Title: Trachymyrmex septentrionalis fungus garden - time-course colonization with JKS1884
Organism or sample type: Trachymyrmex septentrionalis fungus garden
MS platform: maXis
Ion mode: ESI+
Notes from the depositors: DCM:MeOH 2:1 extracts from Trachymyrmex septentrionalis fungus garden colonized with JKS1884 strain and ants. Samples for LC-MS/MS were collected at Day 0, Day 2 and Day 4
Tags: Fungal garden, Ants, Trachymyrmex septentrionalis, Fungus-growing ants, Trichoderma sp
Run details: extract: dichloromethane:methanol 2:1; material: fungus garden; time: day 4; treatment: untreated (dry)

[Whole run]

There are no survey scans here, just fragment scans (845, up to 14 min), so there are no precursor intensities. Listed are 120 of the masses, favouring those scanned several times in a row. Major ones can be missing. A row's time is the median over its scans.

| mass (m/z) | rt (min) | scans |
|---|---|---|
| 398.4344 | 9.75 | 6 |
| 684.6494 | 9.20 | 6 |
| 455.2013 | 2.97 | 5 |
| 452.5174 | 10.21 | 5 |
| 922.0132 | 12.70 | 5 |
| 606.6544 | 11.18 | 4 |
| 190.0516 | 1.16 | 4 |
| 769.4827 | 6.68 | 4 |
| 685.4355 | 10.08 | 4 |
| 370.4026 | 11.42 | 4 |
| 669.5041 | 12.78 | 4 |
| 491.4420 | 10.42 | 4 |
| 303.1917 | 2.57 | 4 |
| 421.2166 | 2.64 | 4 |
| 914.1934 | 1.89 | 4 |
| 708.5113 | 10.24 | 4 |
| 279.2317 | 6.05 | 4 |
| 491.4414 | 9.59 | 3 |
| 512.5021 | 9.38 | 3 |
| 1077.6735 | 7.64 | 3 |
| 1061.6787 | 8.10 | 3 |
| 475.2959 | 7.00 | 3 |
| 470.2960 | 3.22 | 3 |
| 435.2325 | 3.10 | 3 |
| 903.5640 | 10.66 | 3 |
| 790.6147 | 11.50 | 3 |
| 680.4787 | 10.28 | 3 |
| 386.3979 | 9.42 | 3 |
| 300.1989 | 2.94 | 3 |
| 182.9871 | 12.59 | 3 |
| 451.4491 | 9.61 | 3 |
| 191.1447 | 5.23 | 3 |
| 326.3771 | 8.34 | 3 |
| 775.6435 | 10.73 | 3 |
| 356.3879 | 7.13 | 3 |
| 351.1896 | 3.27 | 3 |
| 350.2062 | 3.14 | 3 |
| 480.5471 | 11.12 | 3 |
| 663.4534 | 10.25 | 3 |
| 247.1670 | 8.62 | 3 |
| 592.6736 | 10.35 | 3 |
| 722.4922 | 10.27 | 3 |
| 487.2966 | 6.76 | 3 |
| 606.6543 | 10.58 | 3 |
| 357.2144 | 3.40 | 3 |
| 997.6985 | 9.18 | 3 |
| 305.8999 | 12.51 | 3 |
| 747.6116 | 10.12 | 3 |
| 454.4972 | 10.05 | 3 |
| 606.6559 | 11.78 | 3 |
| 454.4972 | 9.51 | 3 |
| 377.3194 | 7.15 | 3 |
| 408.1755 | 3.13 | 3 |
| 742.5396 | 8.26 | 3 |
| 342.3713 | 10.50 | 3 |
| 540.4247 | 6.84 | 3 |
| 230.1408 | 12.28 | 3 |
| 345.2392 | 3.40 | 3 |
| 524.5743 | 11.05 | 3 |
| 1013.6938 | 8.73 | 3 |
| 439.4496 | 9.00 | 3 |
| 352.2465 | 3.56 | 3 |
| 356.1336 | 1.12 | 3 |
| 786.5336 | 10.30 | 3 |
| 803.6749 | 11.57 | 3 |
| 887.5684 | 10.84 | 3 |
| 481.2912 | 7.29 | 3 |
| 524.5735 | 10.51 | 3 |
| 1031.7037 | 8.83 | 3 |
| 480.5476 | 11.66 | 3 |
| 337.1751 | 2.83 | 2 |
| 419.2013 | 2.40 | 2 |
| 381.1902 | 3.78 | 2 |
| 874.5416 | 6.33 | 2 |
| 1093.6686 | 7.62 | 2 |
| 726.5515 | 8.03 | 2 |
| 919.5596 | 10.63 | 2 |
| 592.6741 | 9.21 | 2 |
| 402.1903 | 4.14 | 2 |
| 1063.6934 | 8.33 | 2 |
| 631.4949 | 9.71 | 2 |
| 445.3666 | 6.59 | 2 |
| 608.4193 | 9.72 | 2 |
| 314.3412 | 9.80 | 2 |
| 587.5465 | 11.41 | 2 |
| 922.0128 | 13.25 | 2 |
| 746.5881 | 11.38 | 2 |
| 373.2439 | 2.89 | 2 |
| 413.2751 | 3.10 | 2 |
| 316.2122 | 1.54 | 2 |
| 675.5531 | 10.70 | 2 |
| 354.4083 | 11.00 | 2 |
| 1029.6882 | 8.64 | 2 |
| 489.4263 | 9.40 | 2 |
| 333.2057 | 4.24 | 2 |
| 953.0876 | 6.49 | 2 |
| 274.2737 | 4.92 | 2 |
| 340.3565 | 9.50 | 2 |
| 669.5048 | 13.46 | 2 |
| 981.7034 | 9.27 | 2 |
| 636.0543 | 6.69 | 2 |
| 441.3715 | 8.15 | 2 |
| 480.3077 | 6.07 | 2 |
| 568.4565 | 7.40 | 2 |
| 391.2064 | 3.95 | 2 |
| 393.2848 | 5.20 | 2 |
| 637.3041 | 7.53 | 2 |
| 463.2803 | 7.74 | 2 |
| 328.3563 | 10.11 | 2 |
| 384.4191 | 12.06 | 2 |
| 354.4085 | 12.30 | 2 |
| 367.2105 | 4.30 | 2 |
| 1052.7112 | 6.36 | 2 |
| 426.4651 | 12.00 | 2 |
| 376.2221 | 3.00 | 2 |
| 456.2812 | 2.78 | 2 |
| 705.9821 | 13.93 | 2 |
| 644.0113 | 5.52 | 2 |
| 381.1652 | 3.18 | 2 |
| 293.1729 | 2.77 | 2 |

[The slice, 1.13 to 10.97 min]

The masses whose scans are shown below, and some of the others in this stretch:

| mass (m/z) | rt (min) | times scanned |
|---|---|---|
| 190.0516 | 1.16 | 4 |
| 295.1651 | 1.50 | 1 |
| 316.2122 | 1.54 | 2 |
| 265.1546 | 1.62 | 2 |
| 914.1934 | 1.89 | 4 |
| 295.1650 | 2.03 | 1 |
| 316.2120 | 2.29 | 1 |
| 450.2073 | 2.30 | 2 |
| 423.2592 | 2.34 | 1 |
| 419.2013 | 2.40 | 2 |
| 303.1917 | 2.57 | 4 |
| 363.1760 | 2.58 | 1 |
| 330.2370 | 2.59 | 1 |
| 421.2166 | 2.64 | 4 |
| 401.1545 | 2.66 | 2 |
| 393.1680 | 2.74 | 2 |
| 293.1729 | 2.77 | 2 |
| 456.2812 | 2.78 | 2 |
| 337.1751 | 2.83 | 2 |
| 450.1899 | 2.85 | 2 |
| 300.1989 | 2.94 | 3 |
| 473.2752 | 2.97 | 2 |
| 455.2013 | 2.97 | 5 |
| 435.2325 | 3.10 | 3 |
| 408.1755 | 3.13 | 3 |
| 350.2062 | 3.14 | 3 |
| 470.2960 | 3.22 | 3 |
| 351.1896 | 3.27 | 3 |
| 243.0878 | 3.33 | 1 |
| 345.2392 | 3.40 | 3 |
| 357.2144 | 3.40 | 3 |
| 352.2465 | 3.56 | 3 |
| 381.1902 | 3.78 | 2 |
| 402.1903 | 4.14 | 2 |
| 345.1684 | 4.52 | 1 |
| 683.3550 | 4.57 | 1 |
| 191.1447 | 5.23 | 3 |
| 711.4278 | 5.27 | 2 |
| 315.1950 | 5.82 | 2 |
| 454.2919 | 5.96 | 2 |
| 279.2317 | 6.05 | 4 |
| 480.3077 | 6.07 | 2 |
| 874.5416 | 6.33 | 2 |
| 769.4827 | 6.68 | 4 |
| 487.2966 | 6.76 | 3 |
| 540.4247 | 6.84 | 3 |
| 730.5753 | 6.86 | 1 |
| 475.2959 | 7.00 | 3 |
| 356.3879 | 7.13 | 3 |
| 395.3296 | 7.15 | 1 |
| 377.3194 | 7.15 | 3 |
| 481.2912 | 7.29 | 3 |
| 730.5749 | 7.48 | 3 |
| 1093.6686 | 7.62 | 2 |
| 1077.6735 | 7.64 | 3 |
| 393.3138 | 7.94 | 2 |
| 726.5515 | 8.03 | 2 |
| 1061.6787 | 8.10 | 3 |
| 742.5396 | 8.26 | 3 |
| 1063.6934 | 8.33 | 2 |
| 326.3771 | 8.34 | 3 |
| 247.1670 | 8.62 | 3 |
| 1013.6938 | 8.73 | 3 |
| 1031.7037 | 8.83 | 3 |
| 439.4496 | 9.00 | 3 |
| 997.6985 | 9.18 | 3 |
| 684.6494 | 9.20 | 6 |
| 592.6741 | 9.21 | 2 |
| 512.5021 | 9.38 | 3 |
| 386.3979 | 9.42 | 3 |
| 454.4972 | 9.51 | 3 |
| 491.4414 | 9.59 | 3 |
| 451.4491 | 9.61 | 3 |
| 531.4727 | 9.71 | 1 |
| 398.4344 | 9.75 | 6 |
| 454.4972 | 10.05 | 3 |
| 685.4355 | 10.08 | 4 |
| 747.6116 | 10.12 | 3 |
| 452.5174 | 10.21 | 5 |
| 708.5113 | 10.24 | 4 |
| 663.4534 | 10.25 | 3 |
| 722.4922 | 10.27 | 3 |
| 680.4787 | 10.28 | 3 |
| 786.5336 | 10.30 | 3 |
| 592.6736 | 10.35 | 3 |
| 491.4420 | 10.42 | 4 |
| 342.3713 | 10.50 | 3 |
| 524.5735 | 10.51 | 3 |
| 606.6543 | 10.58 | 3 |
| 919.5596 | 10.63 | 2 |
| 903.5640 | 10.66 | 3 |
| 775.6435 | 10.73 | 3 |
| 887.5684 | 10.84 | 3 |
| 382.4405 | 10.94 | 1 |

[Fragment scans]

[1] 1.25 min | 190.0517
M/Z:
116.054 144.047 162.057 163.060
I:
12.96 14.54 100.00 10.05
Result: Ion formula C7H12NO3S+; adduct and structure open. This scan alone may not settle the call.

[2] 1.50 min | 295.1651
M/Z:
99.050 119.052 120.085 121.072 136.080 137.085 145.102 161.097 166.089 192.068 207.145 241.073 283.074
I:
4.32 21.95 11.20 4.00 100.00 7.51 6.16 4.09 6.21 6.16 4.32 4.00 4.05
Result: Ion formula C15H23N2O4+; adduct and structure open. Much of the strong signal is not assigned to this ion.

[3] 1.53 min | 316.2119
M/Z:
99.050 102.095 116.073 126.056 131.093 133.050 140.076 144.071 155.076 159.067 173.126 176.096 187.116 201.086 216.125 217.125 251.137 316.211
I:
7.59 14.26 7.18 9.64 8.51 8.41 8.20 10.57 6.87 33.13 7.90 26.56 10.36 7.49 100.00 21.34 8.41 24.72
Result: Best ion formula, uncertain: C16H30NO5+. (p = 0.65).
Chance of each structure for C16H29NO5 [M+H]+:
COC(=O)CCC(=O)OCCN1C(C)(C)CC(O)CC1(C)C (20%)
C=C(CC(=O)OC)OOCCN1C(C)(C)CC(O)CC1(C)C (12%)
something else (68%)
Peaks:
316.211: C16H30NO5+ precursor
217.125: C14H17O2+
216.125: C10H18NO4+ (C6H12O lost)
133.050: C5H9O4+ (C11H21NO lost)
126.056: C6H8NO2+ (C10H22O3 lost)

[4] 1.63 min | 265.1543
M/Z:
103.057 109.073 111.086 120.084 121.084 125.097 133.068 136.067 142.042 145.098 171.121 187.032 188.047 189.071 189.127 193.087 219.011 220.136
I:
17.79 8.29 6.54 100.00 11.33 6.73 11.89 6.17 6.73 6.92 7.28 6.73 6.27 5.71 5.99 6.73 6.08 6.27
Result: Ion formula C14H21N2O3+; adduct and structure open. Much of the strong signal is not assigned to this ion.

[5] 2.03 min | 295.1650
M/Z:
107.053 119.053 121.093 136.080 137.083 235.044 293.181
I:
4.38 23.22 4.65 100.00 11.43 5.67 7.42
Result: Ion formula C15H23N2O4+; adduct and structure open. This scan alone may not settle the call. Much of the strong signal is not assigned to this ion.

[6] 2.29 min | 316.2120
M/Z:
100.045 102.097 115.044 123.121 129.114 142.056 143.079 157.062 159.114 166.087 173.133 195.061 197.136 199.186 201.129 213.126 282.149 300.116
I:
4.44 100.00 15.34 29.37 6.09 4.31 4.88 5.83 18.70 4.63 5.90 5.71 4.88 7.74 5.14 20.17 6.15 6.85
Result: Best ion formula, uncertain: C16H30NO5+. This scan alone may not settle the call. Much of the strong signal is not assigned to this ion.

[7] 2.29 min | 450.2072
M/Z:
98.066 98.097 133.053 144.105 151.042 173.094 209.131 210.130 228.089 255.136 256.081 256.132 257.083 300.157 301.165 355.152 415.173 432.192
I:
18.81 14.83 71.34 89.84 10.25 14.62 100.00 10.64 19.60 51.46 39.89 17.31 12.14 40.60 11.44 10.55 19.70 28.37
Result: Neutral losses: H2O + NH3 to 415.173. Fragments with one fitting formula: 98.097 C6H12N+. No confident formula. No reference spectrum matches.

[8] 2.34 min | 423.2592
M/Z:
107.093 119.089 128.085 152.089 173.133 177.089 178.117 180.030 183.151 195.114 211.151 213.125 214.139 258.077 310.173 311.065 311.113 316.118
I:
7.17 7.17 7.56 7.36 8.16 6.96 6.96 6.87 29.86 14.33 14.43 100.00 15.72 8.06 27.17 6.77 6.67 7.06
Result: C21H35N4O5+; most likely C21H34N4O5 as [M+H]+. No structure assigned. (p = 0.79).
Chance of each structure for C21H34N4O5 [M+H]+:
CCC(C)C(N)C(=O)N1CCCC1C(=O)N1CCCC1C(=O)N1CCCC1C(=O)O (in silico) (5%)
CC(C)CC(N)C(=O)N1CCCC1C(=O)N1CCCC1C(=O)N1CCCC1C(=O)O (in silico) (4%)
CCC(C)C(NC(=O)C1CCCN1)C(=O)N1CCCC1C(=O)N1CCCC1C(=O)O (in silico) (3%)
something else (88%)
Peaks:
213.125: C10H17N2O3+
195.114: C10H15N2O2+
183.151: C10H19N2O+
180.030: C8H6NO4+
173.133: C13H17+

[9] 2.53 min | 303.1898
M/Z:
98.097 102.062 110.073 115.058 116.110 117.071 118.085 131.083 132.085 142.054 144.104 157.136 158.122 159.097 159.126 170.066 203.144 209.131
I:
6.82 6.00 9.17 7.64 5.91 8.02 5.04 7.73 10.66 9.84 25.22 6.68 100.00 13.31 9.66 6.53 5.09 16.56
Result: Best ion formula, uncertain: C14H27N2O5+. This scan alone may not settle the call. Much of the strong signal is not assigned to this ion.

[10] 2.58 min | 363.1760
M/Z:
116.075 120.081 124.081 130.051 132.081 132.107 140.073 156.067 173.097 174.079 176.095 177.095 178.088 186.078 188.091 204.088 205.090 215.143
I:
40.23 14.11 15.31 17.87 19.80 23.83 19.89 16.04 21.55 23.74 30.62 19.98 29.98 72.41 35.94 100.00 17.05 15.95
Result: Fragments with one fitting formula: 156.067 C7H10NO3+, 132.081 C9H10N+, 130.051 C5H8NO3+, 120.081 C8H10N+. No confident formula. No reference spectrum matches.

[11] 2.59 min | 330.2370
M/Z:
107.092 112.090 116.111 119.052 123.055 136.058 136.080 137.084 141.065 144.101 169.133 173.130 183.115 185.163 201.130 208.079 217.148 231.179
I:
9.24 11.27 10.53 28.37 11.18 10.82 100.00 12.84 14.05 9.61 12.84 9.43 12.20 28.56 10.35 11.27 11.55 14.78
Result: Best ion formula, uncertain: C16H32N3O4+. This scan alone may not settle the call. Much of the strong signal is not assigned to this ion.

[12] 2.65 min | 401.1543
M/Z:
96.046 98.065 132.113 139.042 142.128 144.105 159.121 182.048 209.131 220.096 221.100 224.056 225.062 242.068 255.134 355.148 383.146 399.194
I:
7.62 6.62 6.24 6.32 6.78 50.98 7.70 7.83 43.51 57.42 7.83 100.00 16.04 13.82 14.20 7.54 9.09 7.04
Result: Best ion formula, uncertain: C17H25N2O9+. (p = 0.51).
Peaks:
383.146: C17H23N2O8+ (H2O lost)
255.134: C12H19N2O4+ (C5H6O5 lost)
242.068: C10H12NO6+ (C7H13NO3 lost)
224.056: C10H10NO5+ (C7H15NO4 lost)
209.131: C11H17N2O2+ (C6H8O7 lost)

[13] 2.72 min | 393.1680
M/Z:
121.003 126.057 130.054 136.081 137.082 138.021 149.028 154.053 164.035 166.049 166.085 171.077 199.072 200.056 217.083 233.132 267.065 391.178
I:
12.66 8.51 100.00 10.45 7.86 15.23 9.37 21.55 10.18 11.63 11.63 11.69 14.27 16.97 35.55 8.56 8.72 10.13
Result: C16H29N2O7S+; most likely C16H28N2O7S as [M+H]+. No structure assigned. (p = 0.83).
Peaks:
267.065: C8H15N2O6S+ (C8H14O lost)
233.132: C10H21N2O2S+ (C6H8O5 lost)
217.083: C8H13N2O5+ (C8H16O2S lost)
200.056: C8H10NO5+ (C8H19NO2S lost)
199.072: C8H11N2O4+ (C8H18O3S lost)
171.077: C7H11N2O3+
164.035: C8H6NO3+
154.053: C10H6N2+•
149.028: C5H9O3S+
137.082: C5H13O4+
136.081: C5H14NOS+
130.054: C8H6N2+•

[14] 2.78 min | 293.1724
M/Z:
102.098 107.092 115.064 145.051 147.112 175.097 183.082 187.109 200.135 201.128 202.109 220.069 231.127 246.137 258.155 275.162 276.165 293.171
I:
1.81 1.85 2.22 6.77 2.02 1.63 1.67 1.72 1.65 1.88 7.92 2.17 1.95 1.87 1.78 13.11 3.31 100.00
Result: Neutral losses: C3H9NO2 to 202.109. No confident formula. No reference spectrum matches.

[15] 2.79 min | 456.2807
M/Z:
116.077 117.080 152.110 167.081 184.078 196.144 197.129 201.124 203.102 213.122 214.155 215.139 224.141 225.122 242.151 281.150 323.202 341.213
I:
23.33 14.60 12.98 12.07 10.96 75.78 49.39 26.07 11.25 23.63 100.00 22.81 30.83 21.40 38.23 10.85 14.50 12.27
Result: Tentatively Gln-Leu-Val-Pro, CC(C)CC(NC(=O)C(N)CCC(N)=O)C(=O)NC(C(=O)N1CCCC1C(=O)O)C(C)C or a related isomer (C21H37N5O6, [M+H]+). This scan alone may not settle the call. (p = 0.50).
Chance of each structure for C21H37N5O6 [M+H]+:
Gln-Leu-Val-Pro, CC(C)CC(NC(=O)C(N)CCC(N)=O)C(=O)NC(C(=O)N1CCCC1C(=O)O)C(C)C (24%)
something else (76%)
Peaks:
341.213: C20H27N3O2+•
323.202: C20H25N3O+•
281.150: C14H21N2O4+ (C7H17N3O2 lost)
242.151: C11H20N3O3+
224.141: C11H18N3O2+
214.155: C10H20N3O2+
213.122: C8H15N5O2+•
201.124: C9H17N2O3+
197.129: C10H17N2O2+
196.144: C10H18N3O+

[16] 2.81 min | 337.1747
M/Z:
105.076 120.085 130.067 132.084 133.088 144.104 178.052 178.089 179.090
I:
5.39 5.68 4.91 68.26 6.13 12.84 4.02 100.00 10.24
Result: Ion formula C17H25N2O5+; adduct and structure open. This scan alone may not settle the call. Much of the strong signal is not assigned to this ion.

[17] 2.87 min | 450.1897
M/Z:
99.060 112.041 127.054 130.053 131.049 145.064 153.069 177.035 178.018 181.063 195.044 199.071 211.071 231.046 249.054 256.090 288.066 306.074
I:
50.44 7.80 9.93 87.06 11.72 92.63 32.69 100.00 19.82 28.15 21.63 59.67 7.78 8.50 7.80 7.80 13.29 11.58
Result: C18H32N3O8S+; most likely C18H31N3O8S as [M+H]+. No structure assigned. (p = 0.99). Likely class: Carboxylic acids and derivatives.
Peaks:
288.066: C10H14N3O5S+ (C8H18O3 lost)
249.054: C8H13N2O5S+
211.071: C9H11N2O4+
199.071: C8H11N2O4+
181.063: C11H7N3+•
178.018: C5H8NO4S+
145.064: C8H7N3+•
131.049: C9H7O+
130.053: C8H6N2+•
127.054: C10H7+

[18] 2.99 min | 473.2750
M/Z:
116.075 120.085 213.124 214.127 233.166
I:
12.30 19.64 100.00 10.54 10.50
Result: Ion formula C25H37N4O5+; adduct and structure open. (p = 0.98). Likely class: Polypeptides.
Peaks:
233.166: C14H21N2O+
213.124: C10H17N2O3+

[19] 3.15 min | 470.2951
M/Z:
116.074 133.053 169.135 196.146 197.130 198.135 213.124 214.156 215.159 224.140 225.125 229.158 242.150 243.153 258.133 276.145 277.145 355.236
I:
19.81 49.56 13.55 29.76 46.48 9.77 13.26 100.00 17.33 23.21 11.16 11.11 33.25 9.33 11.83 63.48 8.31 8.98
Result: C22H40N5O6+; most likely C22H39N5O6 as [M+H]+. No structure assigned. (p = 0.99).
Chance of each structure for C22H39N5O6 [M+H]+:
Gln-Leu-Leu-Pro, CC(C)CC(NC(=O)C(N)CCC(N)=O)C(=O)NC(CC(C)C)C(=O)N1CCCC1C(=O)O (9%)
CCC(C)C(NC(=O)C(N)CCC(N)=O)C(=O)NC(CC(C)C)C(=O)N1CCCC1C(=O)O (in silico) (3%)
something else (88%)
Peaks:
355.236: C17H31N4O4+ (C5H9NO2 lost)
276.145: C12H22NO6+ (C10H18N4 lost)
258.133: C10H18N4O4+•
242.150: C11H20N3O3+
229.158: C14H19N3+•
225.125: C11H17N2O3+
224.140: C11H18N3O2+
214.156: C10H20N3O2+
213.124: C10H17N2O3+
197.130: C10H17N2O2+
196.146: C10H18N3O+
169.135: C9H17N2O+
133.053: C8H7NO+•

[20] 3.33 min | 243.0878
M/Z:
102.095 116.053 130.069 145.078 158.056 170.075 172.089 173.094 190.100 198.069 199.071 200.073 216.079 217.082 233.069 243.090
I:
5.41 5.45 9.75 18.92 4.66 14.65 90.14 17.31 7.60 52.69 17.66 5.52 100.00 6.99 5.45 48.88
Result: Putatively lumichrome (C12H10N4O2, [M+H]+): Cc1cc2nc3nc(O)nc(O)c3nc2cc1C.
Peaks:
243.090: C12H11N4O2+ precursor
216.079: C11H10N3O2+ (HCN lost)

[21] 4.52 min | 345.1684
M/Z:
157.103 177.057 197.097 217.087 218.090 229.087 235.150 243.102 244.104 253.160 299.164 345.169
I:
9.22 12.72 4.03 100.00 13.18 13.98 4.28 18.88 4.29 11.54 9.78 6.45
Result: C20H25O5+; most likely C20H24O5 as [M+H]+. No structure assigned. (p = 0.98).
Chance of each structure for C20H24O5 [M+H]+:
CC(C(=O)O)c1ccc2c(c1)C(=O)CC1C(C)(C(=O)O)CCCC21C (in silico) (19%)
CC1(C(=O)O)CCCC2(C)C3=C(CCC12)C(=O)C1=C(CC3)C(=O)OC1 (5%)
something else (76%)
Peaks:
345.169: C20H25O5+ precursor
299.164: C19H23O3+ (CH2O2 lost)
253.160: C18H21O+ (C2H4O4 lost)
243.102: C15H15O3+ (C5H10O2 lost)
235.150: C18H19+ (C2H6O5 lost)
229.087: C14H13O3+ (C6H12O2 lost)
217.087: C13H13O3+ (C7H12O2 lost)
197.097: C14H13O+ (C6H12O4 lost)
157.103: C12H13+ (C8H12O5 lost)

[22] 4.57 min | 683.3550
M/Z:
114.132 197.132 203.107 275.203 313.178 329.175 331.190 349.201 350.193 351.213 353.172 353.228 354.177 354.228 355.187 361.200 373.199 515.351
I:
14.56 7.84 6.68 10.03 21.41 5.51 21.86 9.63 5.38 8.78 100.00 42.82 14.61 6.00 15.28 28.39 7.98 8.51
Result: Best ion formula, uncertain: C40H52NaO8+. (p = 0.59).
Peaks:
361.200: C19H30NaO5+
353.172: C20H26NaO4+
351.213: C27H27+
313.178: C18H26NaO3+
275.203: C18H27O2+
203.107: C13H15O2+

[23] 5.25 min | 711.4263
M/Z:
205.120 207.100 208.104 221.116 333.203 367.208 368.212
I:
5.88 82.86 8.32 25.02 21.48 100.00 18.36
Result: Best ion formula, uncertain: C36H64NaO12+. (p = 0.63).
Peaks:
367.208: C27H27O+
221.116: C11H18NaO3+
207.100: C10H16NaO3+
205.120: C11H18NaO2+

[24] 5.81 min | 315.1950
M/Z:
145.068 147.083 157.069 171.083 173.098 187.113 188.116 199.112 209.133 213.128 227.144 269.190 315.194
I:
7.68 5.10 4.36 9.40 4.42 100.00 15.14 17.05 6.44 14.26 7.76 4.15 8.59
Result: Neutral formula C20H26O3 ([M+H]+); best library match 1,4a-dimethyl-9-oxo-7-propan-2-yl-3,4,10,10a-tetrahydro-2H-phenanthrene-1-carboxylic acid, SMILES CC(C)c1ccc2c(c1)C(=O)CC1C(C)(C(=O)O)CCCC21C. Stereochemistry is not determined.
Peaks:
315.194: C20H27O3+ precursor
269.190: C19H25O+ (CH2O2 lost)
227.144: C16H19O+ (C4H8O2 lost)
213.128: C15H17O+ (C5H10O2 lost)
209.133: C16H17+ (C4H10O3 lost)
199.112: C14H15O+ (C6H12O2 lost)
187.113: C13H15O+ (C7H12O2 lost)

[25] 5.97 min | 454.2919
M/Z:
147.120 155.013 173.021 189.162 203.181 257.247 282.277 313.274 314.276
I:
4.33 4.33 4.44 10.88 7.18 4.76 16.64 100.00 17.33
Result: LPE 16:0, C21H44NO7P, [M+H]+; lysophosphatidylethanolamine by its class-specific fragments. Branching and the place of the chain on the backbone are not determined.
Peaks:
313.274: C19H37O3+ (C2H8NO4P lost)
203.181: C15H23+
173.021: C3H10O6P+

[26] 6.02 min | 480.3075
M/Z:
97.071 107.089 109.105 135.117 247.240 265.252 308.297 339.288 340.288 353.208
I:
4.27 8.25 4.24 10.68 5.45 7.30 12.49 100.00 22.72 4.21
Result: lysophosphatidylethanolamine; LPE 18:1; C23H46NO7P; [M+H]+. The chain is known only by its carbons and double bonds.
Peaks:
353.208: C16H34O6P+ (C7H13NO lost)
340.288: C20H38NO3+ (C3H9O4P lost)
308.297: C20H38NO+ (C3H9O6P lost)
135.117: C10H15+

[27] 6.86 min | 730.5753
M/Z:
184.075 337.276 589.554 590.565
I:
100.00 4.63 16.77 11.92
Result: Ion formula C41H81NO7P+; adduct and structure open. (p = 0.99). Likely class: Glycerophospholipids.
Peaks:
590.565: C35H77NO3P+ (C6H4O4 lost)
337.276: C21H37O3+
184.075: C5H15NO4P+

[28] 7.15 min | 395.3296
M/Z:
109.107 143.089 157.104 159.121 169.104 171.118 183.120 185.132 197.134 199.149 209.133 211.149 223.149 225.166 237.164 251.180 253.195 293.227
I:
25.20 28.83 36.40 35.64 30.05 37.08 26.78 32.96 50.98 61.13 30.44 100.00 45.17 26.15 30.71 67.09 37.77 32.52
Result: Ion formula C28H43O+; adduct and structure open. (p = 1.00). Likely class: Steroids and steroid derivatives.
Peaks:
293.227: C22H29+ (C6H14O lost)
253.195: C19H25+ (C9H18O lost)
251.180: C19H23+ (C9H20O lost)
237.164: C18H21+ (C10H22O lost)
225.166: C17H21+ (C11H22O lost)
223.149: C17H19+ (C11H24O lost)
211.149: C16H19+ (C12H24O lost)
209.133: C16H17+ (C12H26O lost)
199.149: C15H19+ (C13H24O lost)
197.134: C15H17+ (C13H26O lost)
171.118: C13H15+

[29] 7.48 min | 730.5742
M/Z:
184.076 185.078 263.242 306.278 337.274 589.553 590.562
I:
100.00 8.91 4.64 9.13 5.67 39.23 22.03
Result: Ion formula C41H81NO7P+; adduct and structure open. (p = 0.99).
Peaks:
337.274: C21H37O3+

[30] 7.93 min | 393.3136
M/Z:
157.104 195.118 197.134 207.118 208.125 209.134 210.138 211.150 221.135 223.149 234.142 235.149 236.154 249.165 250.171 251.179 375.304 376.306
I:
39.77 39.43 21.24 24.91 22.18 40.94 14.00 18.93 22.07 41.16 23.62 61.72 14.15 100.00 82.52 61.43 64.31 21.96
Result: Best ion formula, uncertain: C28H41O+. (p = 0.86).
Peaks:
375.304: C28H39+ (H2O lost)
250.171: C19H22+•
249.165: C19H21+ (C9H20O lost)
235.149: C18H19+ (C10H22O lost)
234.142: C18H18+•
223.149: C17H19+ (C11H22O lost)
221.135: C17H17+ (C11H24O lost)
211.150: C16H19+ (C12H22O lost)
209.134: C16H17+ (C12H24O lost)
208.125: C16H16+•
207.118: C16H15+ (C12H26O lost)
197.134: C15H17+ (C13H24O lost)
195.118: C15H15+ (C13H26O lost)

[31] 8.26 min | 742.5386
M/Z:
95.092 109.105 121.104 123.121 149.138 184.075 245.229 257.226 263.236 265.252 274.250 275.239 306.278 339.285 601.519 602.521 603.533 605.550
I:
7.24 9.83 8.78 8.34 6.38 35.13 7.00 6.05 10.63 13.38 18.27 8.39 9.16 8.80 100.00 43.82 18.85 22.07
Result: Ion formula C41H77NO8P+; adduct and structure open. (p = 0.98). Likely class: Glycerophospholipids.
Peaks:
605.550: C39H73O4+ (C2H4NO4P lost)
601.519: C39H69O4+ (C2H8NO4P lost)
275.239: C19H31O+
245.229: C18H29+
184.075: C5H15NO4P+

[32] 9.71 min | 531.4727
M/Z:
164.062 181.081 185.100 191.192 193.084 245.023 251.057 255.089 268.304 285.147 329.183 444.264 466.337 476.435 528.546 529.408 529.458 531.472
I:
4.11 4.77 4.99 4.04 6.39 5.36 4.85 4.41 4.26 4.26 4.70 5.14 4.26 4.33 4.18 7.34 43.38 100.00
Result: Candidate ion formulas, none certain: C30H63N2O5+ 0.09. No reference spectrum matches.

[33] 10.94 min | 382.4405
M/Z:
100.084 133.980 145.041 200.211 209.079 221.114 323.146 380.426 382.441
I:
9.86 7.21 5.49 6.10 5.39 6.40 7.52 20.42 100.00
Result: Best ion formula, uncertain: C26H56N+.

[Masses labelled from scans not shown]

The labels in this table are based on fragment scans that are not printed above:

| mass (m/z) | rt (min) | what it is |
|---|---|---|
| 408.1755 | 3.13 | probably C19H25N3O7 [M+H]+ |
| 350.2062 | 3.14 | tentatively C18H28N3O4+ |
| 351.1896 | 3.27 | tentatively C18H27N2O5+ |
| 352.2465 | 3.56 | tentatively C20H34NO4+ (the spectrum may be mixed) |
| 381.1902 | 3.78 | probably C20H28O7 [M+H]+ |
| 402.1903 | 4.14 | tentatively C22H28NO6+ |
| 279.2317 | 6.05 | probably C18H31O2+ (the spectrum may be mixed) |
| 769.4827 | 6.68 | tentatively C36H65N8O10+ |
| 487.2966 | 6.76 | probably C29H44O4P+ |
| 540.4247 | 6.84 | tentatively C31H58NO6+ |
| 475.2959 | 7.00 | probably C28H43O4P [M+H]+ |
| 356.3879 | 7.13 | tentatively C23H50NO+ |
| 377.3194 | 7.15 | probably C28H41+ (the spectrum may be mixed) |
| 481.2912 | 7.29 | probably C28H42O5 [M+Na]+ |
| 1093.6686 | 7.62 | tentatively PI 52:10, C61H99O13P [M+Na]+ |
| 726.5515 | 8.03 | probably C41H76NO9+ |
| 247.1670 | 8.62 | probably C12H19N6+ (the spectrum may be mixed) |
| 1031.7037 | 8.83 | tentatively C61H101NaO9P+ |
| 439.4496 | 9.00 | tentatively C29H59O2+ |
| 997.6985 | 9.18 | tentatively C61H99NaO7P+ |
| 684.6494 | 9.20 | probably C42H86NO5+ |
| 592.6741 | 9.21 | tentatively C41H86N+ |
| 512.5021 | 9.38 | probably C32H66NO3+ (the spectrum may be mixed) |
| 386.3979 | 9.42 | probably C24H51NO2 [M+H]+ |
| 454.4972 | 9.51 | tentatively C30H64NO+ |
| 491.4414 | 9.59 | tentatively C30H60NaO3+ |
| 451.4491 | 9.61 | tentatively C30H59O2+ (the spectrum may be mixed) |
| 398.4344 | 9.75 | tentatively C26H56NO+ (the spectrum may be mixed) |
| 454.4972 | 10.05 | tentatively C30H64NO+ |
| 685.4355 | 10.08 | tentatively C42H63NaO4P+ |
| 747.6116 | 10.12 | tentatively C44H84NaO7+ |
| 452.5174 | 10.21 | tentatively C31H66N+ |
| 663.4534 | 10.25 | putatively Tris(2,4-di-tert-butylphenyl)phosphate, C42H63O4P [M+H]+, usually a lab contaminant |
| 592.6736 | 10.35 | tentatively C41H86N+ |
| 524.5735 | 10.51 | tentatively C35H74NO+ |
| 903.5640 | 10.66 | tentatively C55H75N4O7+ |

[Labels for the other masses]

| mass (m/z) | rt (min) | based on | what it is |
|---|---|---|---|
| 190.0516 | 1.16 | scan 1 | probably C7H12NO3S+ |
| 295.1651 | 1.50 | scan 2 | probably C15H23N2O4+ (the spectrum may be mixed) |
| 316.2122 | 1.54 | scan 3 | tentatively C16H30NO5+ |
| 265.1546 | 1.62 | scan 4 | probably C14H21N2O3+ (the spectrum may be mixed) |
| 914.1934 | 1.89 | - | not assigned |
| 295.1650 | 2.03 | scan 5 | probably C15H23N2O4+ (the spectrum may be mixed) |
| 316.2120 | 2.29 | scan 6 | tentatively C16H30NO5+ (the spectrum may be mixed) |
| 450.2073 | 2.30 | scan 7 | not assigned |
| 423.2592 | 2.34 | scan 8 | probably C21H34N4O5 [M+H]+ |
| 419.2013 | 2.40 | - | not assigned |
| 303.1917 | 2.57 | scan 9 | tentatively C14H27N2O5+ (the spectrum may be mixed) |
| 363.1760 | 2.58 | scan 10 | not assigned |
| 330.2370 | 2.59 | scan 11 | tentatively C16H32N3O4+ (the spectrum may be mixed) |
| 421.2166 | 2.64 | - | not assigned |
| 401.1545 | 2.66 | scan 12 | tentatively C17H25N2O9+ |
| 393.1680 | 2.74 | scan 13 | probably C16H28N2O7S [M+H]+ |
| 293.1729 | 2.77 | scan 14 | not assigned |
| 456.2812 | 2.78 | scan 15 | tentatively Gln-Leu-Val-Pro or an isomer, C21H37N5O6 [M+H]+ |
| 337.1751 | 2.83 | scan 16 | probably C17H25N2O5+ (the spectrum may be mixed) |
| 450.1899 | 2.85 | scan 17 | probably C18H31N3O8S [M+H]+ |
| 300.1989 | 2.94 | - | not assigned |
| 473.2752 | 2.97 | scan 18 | C25H37N4O5+ |
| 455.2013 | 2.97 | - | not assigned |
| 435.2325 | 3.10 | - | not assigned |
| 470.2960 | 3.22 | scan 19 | probably C22H39N5O6 [M+H]+ |
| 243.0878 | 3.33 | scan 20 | putatively lumichrome, C12H10N4O2 [M+H]+ |
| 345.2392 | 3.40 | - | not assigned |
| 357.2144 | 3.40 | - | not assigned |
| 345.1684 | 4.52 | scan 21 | probably C20H24O5 [M+H]+ |
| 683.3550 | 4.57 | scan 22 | tentatively C40H52NaO8+ |
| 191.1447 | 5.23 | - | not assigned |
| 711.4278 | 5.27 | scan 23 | tentatively C36H64NaO12+ |
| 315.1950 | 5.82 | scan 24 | putatively 1,4a-dimethyl-9-oxo-7-propan-2-yl-3,4,10,10a-tetrahydro-2H-phenanthrene-1-carboxylic acid, C20H26O3 [M+H]+ |
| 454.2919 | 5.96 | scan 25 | LPE 16:0, C21H44NO7P [M+H]+ |
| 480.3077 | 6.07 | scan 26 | LPE 18:1, C23H46NO7P [M+H]+ |
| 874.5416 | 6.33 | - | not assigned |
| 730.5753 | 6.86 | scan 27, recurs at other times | C41H81NO7P+ (perhaps background, or a peak's tail) |
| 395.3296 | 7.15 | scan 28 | C28H43O+ |
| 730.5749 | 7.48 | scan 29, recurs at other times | C41H81NO7P+ (perhaps background, or a peak's tail) |
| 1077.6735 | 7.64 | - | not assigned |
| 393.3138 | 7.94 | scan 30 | tentatively C28H41O+ |
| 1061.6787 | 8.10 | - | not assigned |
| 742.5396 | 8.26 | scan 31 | C41H77NO8P+ |
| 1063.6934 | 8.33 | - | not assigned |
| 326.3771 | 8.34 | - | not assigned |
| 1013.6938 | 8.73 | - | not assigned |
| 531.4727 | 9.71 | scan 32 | not assigned |
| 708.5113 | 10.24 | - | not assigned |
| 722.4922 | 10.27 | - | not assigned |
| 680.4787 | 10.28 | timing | probably [M+NH4]+ of the molecule that gives 663.4534 (putatively Tris(2,4-di-tert-butylphenyl)phosphate), usually a lab contaminant |
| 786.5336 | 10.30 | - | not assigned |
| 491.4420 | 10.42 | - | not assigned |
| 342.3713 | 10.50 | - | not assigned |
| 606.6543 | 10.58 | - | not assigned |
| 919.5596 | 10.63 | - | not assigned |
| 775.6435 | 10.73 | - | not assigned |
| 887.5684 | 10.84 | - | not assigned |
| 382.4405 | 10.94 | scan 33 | tentatively C26H56N+ |

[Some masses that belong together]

- At 10.25 min, 2 masses probably come from one molecule, putatively Tris(2,4-di-tert-butylphenyl)phosphate (C42H63O4P), usually a lab contaminant: 663.4534 [M+H]+ and 680.4787 [M+NH4]+.